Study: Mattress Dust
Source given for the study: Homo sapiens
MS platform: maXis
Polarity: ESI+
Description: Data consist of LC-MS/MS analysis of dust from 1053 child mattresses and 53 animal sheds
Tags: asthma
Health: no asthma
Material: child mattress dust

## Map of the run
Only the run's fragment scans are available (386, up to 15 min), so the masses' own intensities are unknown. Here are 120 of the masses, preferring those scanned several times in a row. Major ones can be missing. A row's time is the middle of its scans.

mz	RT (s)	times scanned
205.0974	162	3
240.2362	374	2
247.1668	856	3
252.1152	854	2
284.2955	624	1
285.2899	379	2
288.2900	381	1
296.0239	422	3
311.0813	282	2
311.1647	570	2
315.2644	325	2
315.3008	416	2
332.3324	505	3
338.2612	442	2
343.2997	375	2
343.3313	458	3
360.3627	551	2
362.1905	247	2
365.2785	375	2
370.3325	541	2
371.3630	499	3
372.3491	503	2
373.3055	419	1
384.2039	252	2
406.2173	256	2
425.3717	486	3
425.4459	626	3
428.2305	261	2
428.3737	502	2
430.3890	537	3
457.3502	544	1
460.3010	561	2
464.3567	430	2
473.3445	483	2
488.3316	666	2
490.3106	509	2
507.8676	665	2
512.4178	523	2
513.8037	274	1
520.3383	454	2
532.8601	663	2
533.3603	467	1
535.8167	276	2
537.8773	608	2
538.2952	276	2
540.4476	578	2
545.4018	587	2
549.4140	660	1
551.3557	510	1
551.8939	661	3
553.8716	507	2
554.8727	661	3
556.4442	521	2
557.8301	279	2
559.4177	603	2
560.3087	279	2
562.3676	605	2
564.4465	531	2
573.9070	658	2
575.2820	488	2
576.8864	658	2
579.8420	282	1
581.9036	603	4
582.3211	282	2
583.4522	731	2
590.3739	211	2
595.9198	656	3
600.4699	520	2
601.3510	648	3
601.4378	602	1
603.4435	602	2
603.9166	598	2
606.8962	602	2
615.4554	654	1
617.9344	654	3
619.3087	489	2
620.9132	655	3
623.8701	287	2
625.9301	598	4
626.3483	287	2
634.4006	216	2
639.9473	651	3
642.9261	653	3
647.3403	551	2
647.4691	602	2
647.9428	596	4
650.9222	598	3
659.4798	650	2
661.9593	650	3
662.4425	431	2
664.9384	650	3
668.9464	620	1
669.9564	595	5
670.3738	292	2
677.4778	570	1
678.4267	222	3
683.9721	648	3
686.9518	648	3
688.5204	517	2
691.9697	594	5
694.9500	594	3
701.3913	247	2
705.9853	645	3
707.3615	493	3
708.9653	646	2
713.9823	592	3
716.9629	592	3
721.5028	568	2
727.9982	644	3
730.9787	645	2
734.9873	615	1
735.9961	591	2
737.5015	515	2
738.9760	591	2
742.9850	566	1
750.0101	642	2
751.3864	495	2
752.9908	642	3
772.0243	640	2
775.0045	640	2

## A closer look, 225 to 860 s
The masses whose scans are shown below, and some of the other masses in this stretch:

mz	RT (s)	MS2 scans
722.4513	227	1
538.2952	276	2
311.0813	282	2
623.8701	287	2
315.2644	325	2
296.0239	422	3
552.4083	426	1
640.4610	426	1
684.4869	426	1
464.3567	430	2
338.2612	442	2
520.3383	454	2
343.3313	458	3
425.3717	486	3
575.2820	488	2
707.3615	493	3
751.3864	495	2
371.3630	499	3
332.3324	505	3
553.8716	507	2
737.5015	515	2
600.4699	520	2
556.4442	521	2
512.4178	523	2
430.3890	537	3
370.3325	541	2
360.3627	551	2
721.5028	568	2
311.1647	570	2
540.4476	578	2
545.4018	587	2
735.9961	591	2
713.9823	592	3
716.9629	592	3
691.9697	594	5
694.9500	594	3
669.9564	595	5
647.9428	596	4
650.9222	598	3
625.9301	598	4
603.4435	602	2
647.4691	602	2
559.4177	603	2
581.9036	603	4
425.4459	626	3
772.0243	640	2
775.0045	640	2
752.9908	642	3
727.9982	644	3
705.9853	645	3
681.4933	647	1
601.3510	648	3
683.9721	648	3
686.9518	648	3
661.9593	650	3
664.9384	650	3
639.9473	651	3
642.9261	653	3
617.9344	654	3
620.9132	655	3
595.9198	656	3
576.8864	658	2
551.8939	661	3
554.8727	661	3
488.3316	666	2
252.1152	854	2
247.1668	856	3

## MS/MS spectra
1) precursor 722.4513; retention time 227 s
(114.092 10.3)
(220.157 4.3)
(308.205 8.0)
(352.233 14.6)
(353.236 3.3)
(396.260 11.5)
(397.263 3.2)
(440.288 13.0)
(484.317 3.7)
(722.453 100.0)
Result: Tentative composition C32H68NO16+. Another ion of the same compound would help confirm this.
Peak assignments: 114.092: C6H12NO+ | 220.157: C10H22NO4+ | 308.205: C14H30NO6+ | 352.233: C16H34NO7+ | 396.260: C18H38NO8+ | 440.288: C20H42NO9+ | 722.453: precursor

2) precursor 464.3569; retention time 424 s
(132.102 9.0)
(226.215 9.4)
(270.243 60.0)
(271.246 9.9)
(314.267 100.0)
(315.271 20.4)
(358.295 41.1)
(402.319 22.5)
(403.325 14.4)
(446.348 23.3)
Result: C24H50NO7+; most likely C24H49NO7 as [M+H]+. No structure assigned.
Structure candidates for C24H49NO7 [M+H]+, most likely first: CCCCCCCCCCCC(=O)N(CCOCCOCCO)CCOCCOCCO (in silico), p=0.22 | none of these, p=0.78
Peak assignments: 132.102: C6H14NO2+ | 226.215: C14H28NO+ | 270.243: C16H32NO2+ (C8H18O5 lost) | 314.267: C18H36NO3+ (C6H14O4 lost) | 358.295: C20H40NO4+ (C4H10O3 lost) | 402.319: C22H44NO5+ (C2H6O2 lost) | 446.348: C24H48NO6+ (H2O lost)

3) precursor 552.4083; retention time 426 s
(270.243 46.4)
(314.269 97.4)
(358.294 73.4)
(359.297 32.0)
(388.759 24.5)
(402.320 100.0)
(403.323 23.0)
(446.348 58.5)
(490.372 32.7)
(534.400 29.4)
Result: Neutral losses: H2O to 534.400. Tentative formulas, best first: C32H58NO4S+ 0.18.

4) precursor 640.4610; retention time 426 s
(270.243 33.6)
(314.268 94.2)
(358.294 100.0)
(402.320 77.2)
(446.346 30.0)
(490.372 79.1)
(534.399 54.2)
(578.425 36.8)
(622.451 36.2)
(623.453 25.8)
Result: Neutral losses: H2O to 622.451. Tentative formulas, best first: C36H66NO6S+ 0.18.

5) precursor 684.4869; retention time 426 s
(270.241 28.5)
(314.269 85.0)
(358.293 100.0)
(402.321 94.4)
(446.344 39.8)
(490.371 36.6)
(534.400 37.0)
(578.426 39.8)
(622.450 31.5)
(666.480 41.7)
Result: Neutral losses: H2O to 666.480. Tentative formulas, best first: C41H66NO7+ 0.09.

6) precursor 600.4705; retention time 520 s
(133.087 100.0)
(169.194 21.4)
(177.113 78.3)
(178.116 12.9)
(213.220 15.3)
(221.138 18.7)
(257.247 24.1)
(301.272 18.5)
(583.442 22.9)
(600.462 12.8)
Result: [M+NH4]+ of C30H62O10; a weak lead is Polidocanol, CCCCCCCCCCCCOCCOCCOCCOCCOCCOCCOCCOCCOCCO or something close to it. Likely class: Organooxygen compounds.
Peak assignments: 169.194: C12H25+ | 213.220: C14H29O+ | 257.247: C16H33O2+ | 301.272: C18H37O3+ | 583.442: C30H63O10+ (NH3 lost) | 600.462: precursor

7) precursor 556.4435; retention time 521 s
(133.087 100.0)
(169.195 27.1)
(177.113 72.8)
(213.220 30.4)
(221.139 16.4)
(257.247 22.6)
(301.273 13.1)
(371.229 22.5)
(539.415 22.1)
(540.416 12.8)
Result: [M+NH4]+ of C28H58O9; a weak lead is Octaethylene glycol monododecyl ether, CCCCCCCCCCCCOCCOCCOCCOCCOCCOCCOCCOCCO or something close to it. Likely class: Organooxygen compounds.
Peak assignments: 169.195: C12H25+ | 213.220: C14H29O+ | 257.247: C16H33O2+ | 301.273: C18H37O3+ | 371.229: C16H35O9+ (C12H27N lost) | 539.415: C28H59O9+ (NH3 lost) | 540.416: C27H58NO9+ (CH4 lost)

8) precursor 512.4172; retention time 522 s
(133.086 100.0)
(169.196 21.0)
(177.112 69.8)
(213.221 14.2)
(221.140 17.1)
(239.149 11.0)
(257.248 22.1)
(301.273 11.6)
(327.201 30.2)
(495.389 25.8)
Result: [M+NH4]+ of C26H54O8; a weak lead is Dodecylheptaglycol, CCCCCCCCCCCCOCCOCCOCCOCCOCCOCCOCCO or something close to it. Likely class: Organooxygen compounds.
Peak assignments: 169.196: C12H25+ | 213.221: C14H29O+ | 239.149: C10H23O6+ | 257.248: C16H33O2+ | 327.201: C14H31O8+ (C12H27N lost) | 495.389: C26H55O8+ (NH3 lost)

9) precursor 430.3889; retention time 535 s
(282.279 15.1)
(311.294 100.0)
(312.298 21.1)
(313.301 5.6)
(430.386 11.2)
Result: [M]+ of C25H52NO4; a weak lead is bis(2-hydroxyethyl)-methyl-(2-octadecanoyloxyethyl)azanium, CCCCCCCCCCCCCCCCCC(=O)OCC[N+](C)(CCO)CCO or something close to it.
Peak assignments: 282.279: C18H36NO+ (C7H16O3 lost) | 311.294: C20H39O2+ (C5H13NO2 lost) | 430.386: precursor

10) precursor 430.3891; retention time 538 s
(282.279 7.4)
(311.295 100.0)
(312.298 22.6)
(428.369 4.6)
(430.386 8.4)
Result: [M]+ of C25H52NO4; a weak lead is bis(2-hydroxyethyl)-methyl-(2-octadecanoyloxyethyl)azanium, CCCCCCCCCCCCCCCCCC(=O)OCC[N+](C)(CCO)CCO or something close to it.
Peak assignments: 282.279: C18H36NO+ (C7H16O3 lost) | 311.295: C20H39O2+ (C5H13NO2 lost) | 430.386: precursor

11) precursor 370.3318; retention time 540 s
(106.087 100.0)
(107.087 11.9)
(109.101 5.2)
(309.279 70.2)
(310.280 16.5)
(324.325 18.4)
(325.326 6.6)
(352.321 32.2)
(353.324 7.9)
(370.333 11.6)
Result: Likely the lipid FA 18:1 amide of diethanolamine (C22H43NO3, [M+H]+).
Peak assignments: 106.087: C4H12NO2+ | 107.087: C8H11+ | 109.101: C8H13+ | 309.279: C20H37O2+ (C2H7NO lost) | 324.325: C21H42NO+ (CH2O2 lost) | 352.321: C22H42NO2+ (H2O lost) | 370.333: precursor

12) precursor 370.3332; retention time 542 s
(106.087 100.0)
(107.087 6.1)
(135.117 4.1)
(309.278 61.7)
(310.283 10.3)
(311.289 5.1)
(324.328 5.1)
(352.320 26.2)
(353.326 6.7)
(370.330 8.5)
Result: Likely the lipid FA 18:1 amide of diethanolamine (C22H43NO3, [M+H]+).
Peak assignments: 106.087: C4H12NO2+ | 135.117: C10H15+ | 309.278: C20H37O2+ (C2H7NO lost) | 324.328: C21H42NO+ (CH2O2 lost) | 352.320: C22H42NO2+ (H2O lost) | 370.330: precursor

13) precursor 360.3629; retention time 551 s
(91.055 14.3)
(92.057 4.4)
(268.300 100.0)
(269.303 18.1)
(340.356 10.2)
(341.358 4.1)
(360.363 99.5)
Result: [M]+ of C25H46N; probably Cetalkonium, CCCCCCCCCCCCCCCC[N+](C)(C)Cc1ccccc1 or a near isomer.
Peak assignments: 91.055: C7H7+ | 268.300: C18H38N+ (C7H8 lost) | 360.363: precursor

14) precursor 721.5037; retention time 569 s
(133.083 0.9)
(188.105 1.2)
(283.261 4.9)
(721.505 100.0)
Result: C36H74NaO12+; most likely C36H74O12 as [M+Na]+. No structure assigned. Another ion of the same compound would help confirm this.
Peak assignments: 283.261: C18H35O2+ | 721.505: precursor

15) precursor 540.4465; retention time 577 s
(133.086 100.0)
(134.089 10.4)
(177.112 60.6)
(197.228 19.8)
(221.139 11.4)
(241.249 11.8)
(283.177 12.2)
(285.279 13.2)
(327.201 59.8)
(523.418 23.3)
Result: C28H62NO8+; most likely C28H58O8 as [M+NH4]+. No structure assigned. A better scan would help confirm this.
Structure candidates for C28H58O8 [M+NH4]+, most likely first: CCCCCCCCCCCCCCOCCOCCOCCOCCOCCOCCOCCO, p=0.36 | none of these, p=0.64
Peak assignments: 197.228: C14H29+ | 283.177: C12H27O7+ | 285.279: C18H37O2+ | 327.201: C14H31O8+ | 523.418: C28H59O8+ (NH3 lost)

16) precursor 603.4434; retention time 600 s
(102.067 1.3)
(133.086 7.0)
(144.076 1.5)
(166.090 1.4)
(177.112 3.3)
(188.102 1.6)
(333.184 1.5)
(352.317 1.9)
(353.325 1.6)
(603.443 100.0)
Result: C31H64NaO9+; most likely C31H64O9 as [M+Na]+. No structure assigned. A better scan would help confirm this.
Structure candidates for C31H64O9 [M+Na]+, most likely first: CCCCCCCCCCCCCOCCOCCOCCOCCOCCOCCOCCOCCOCC, p=0.12 | CCCCCCCCCCCCCCCOCCOCCOCCOCCOCCOCCOCCOCCO, p=0.04 | CCCCCCCCCCCCOCC(C)OCC(C)OCC(C)OCCOCCOCCOCCOCCO, p=0.03 | none of these, p=0.81

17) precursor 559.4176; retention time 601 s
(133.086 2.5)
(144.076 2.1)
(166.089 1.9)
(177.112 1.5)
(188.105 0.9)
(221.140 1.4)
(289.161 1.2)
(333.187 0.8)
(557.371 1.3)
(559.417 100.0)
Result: C29H60NaO8+; most likely C29H60O8 as [M+Na]+. No structure assigned. Likely class: Organooxygen compounds.
Structure candidates for C29H60O8 [M+Na]+, most likely first: CCCCCCCCCCCCCOCCOCCOCCOCCOCCOCCOCCOCC, p=0.36 | CCCCCCCCCCCCCCCOCCOCCOCCOCCOCCOCCOCCO, p=0.15 | CCCCCCCCCCCCOCCOCCOCCOCCOCCCCCOCCOCCO, p=0.04 | none of these, p=0.45
Peak assignments: 333.187: C14H30NaO7+ | 559.417: precursor

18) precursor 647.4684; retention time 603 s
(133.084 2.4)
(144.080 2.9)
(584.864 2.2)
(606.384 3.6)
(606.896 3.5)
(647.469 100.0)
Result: Tentative composition C33H68NaO10+. A better scan would help confirm this.

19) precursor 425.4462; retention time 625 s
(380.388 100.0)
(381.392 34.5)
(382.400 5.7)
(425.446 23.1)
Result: [M+H]+ of C27H56N2O; a weak lead is N-[3-(dimethylamino)propyl]docosanamide, CCCCCCCCCCCCCCCCCCCCCC(=O)NCCCN(C)C or something close to it.
Peak assignments: 380.388: C25H50NO+ (C2H7N lost) | 382.400: C25H52NO+ (C2H5N lost) | 425.446: precursor

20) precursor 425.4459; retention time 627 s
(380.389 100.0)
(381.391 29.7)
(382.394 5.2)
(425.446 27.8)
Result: [M+H]+ of C27H56N2O; a weak lead is N-[3-(dimethylamino)propyl]docosanamide, CCCCCCCCCCCCCCCCCCCCCC(=O)NCCCN(C)C or something close to it. Likely class: Fatty Acyls.
Peak assignments: 380.389: C25H50NO+ (C2H7N lost) | 425.446: precursor

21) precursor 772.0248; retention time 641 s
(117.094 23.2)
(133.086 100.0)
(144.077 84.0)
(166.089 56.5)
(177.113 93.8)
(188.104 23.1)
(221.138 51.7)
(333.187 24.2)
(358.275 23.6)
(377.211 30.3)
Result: No annotation.

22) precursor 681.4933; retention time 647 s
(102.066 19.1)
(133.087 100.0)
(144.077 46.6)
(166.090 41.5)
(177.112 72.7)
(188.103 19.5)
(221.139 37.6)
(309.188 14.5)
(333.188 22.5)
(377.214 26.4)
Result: Unknown.

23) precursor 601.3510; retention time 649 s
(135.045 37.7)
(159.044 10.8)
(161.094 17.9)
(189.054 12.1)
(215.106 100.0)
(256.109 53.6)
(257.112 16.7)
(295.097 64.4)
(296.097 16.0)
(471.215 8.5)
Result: Tentative formulas, best first: C31H54O9P+ 0.23.

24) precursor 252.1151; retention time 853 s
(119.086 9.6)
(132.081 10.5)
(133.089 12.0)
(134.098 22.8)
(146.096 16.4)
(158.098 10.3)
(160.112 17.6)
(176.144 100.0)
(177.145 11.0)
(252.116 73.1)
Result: Tentative formulas, best first: C14H19ClNO+ 0.44.

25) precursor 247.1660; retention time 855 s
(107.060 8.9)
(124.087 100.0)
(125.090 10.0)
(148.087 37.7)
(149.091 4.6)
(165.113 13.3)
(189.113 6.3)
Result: Tentative composition C12H19N6+.
Peak assignments: 107.060: C6H7N2+ (C6H12N4 lost) | 124.087: C6H10N3+ (C6H9N3 lost) | 148.087: C8H10N3+ (C4H9N3 lost) | 165.113: C8H13N4+ (C4H6N2 lost) | 189.113: C10H13N4+ (C2H6N2 lost)

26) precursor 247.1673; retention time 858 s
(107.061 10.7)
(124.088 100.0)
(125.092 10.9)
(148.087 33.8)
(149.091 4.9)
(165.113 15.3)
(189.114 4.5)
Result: Tentative composition C12H19N6+.
Peak assignments: 107.061: C6H7N2+ (C6H12N4 lost) | 124.088: C6H10N3+ (C6H9N3 lost) | 148.087: C8H10N3+ (C4H9N3 lost) | 165.113: C8H13N4+ (C4H6N2 lost) | 189.114: C10H13N4+ (C2H6N2 lost)

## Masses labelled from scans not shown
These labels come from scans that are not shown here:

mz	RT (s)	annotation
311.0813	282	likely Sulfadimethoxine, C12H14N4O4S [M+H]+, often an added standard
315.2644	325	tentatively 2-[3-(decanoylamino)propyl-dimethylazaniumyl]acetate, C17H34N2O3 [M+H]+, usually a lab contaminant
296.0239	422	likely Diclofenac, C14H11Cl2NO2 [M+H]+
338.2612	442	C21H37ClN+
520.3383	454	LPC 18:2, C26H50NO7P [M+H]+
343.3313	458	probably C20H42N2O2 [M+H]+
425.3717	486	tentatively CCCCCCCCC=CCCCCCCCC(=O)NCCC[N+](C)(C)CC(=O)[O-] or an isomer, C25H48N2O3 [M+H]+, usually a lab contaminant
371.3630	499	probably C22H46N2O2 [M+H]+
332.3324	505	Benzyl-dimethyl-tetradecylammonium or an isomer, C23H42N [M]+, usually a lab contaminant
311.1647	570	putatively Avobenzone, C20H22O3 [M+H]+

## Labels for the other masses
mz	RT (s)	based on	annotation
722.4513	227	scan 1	tentatively C32H68NO16+, in a PEG-type series, so probably a contaminant
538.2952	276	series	likely a PEG-type polymer or detergent, one of a series 44.026 Da apart in neutral mass
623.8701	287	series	likely a PEG-type polymer or detergent, one of a series 44.026 Da apart in neutral mass
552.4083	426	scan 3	unknown
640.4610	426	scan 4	unknown
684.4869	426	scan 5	unknown
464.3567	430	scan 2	probably C24H49NO7 [M+H]+
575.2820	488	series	likely a PEG-type polymer or detergent, one of a series 44.026 Da apart in neutral mass
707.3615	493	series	likely a PEG-type polymer or detergent, one of a series 44.026 Da apart in neutral mass
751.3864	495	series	likely a PEG-type polymer or detergent, one of a series 44.026 Da apart in neutral mass
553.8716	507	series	likely a PEG-type polymer or detergent, one of a series 44.026 Da apart in neutral mass
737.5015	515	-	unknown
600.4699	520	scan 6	tentatively Polidocanol or an isomer, C30H62O10 [M+NH4]+, usually a lab contaminant
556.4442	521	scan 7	tentatively Octaethylene glycol monododecyl ether or an isomer, C28H58O9 [M+NH4]+, usually a lab contaminant
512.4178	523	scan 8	tentatively Dodecylheptaglycol or an isomer, C26H54O8 [M+NH4]+, usually a lab contaminant
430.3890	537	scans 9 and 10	tentatively bis(2-hydroxyethyl)-methyl-(2-octadecanoyloxyethyl)azanium or an isomer, C25H52NO4 [M]+, usually a lab contaminant
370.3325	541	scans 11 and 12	likely FA 18:1 amide of diethanolamine, C22H43NO3 [M+H]+, usually a lab contaminant
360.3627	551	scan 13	likely Cetalkonium or an isomer, C25H46N [M]+, usually a lab contaminant
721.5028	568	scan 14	probably C36H74O12 [M+Na]+
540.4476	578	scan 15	probably C28H58O8 [M+NH4]+, in a PEG-type series, so probably a contaminant
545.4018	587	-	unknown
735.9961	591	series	likely a PEG-type polymer or detergent, one of a series 44.026 Da apart in neutral mass
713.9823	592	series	likely a PEG-type polymer or detergent, one of a series 44.026 Da apart in neutral mass
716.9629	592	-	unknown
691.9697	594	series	likely a PEG-type polymer or detergent, one of a series 44.026 Da apart in neutral mass
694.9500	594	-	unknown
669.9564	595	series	likely a PEG-type polymer or detergent, one of a series 44.026 Da apart in neutral mass
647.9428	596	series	likely a PEG-type polymer or detergent, one of a series 44.026 Da apart in neutral mass
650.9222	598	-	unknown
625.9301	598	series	likely a PEG-type polymer or detergent, one of a series 44.026 Da apart in neutral mass
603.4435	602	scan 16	probably C31H64O9 [M+Na]+
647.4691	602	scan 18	tentatively C33H68NaO10+
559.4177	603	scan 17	probably C29H60O8 [M+Na]+
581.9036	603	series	likely a PEG-type polymer or detergent, one of a series 44.026 Da apart in neutral mass
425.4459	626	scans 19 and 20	tentatively N-[3-(dimethylamino)propyl]docosanamide or an isomer, C27H56N2O [M+H]+, usually a lab contaminant
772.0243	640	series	likely a PEG-type polymer or detergent, one of a series 44.026 Da apart in neutral mass
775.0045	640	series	likely a PEG-type polymer or detergent, one of a series 44.026 Da apart in neutral mass
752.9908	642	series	likely a PEG-type polymer or detergent, one of a series 44.026 Da apart in neutral mass
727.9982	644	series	likely a PEG-type polymer or detergent, one of a series 44.026 Da apart in neutral mass
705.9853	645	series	likely a PEG-type polymer or detergent, one of a series 44.026 Da apart in neutral mass
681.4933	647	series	likely a PEG-type polymer or detergent, one of a series 44.026 Da apart in neutral mass
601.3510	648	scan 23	unknown
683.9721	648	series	likely a PEG-type polymer or detergent, one of a series 44.026 Da apart in neutral mass
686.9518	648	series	likely a PEG-type polymer or detergent, one of a series 44.026 Da apart in neutral mass
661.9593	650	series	likely a PEG-type polymer or detergent, one of a series 44.026 Da apart in neutral mass
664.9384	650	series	likely a PEG-type polymer or detergent, one of a series 44.026 Da apart in neutral mass
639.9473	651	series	likely a PEG-type polymer or detergent, one of a series 44.026 Da apart in neutral mass
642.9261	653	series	likely a PEG-type polymer or detergent, one of a series 44.026 Da apart in neutral mass
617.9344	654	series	likely a PEG-type polymer or detergent, one of a series 44.026 Da apart in neutral mass
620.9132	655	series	likely a PEG-type polymer or detergent, one of a series 44.026 Da apart in neutral mass
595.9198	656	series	likely a PEG-type polymer or detergent, one of a series 44.026 Da apart in neutral mass
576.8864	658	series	likely a PEG-type polymer or detergent, one of a series 44.026 Da apart in neutral mass
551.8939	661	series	likely a PEG-type polymer or detergent, one of a series 44.026 Da apart in neutral mass
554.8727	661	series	likely a PEG-type polymer or detergent, one of a series 44.026 Da apart in neutral mass
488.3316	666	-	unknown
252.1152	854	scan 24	unknown
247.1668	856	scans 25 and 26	tentatively C12H19N6+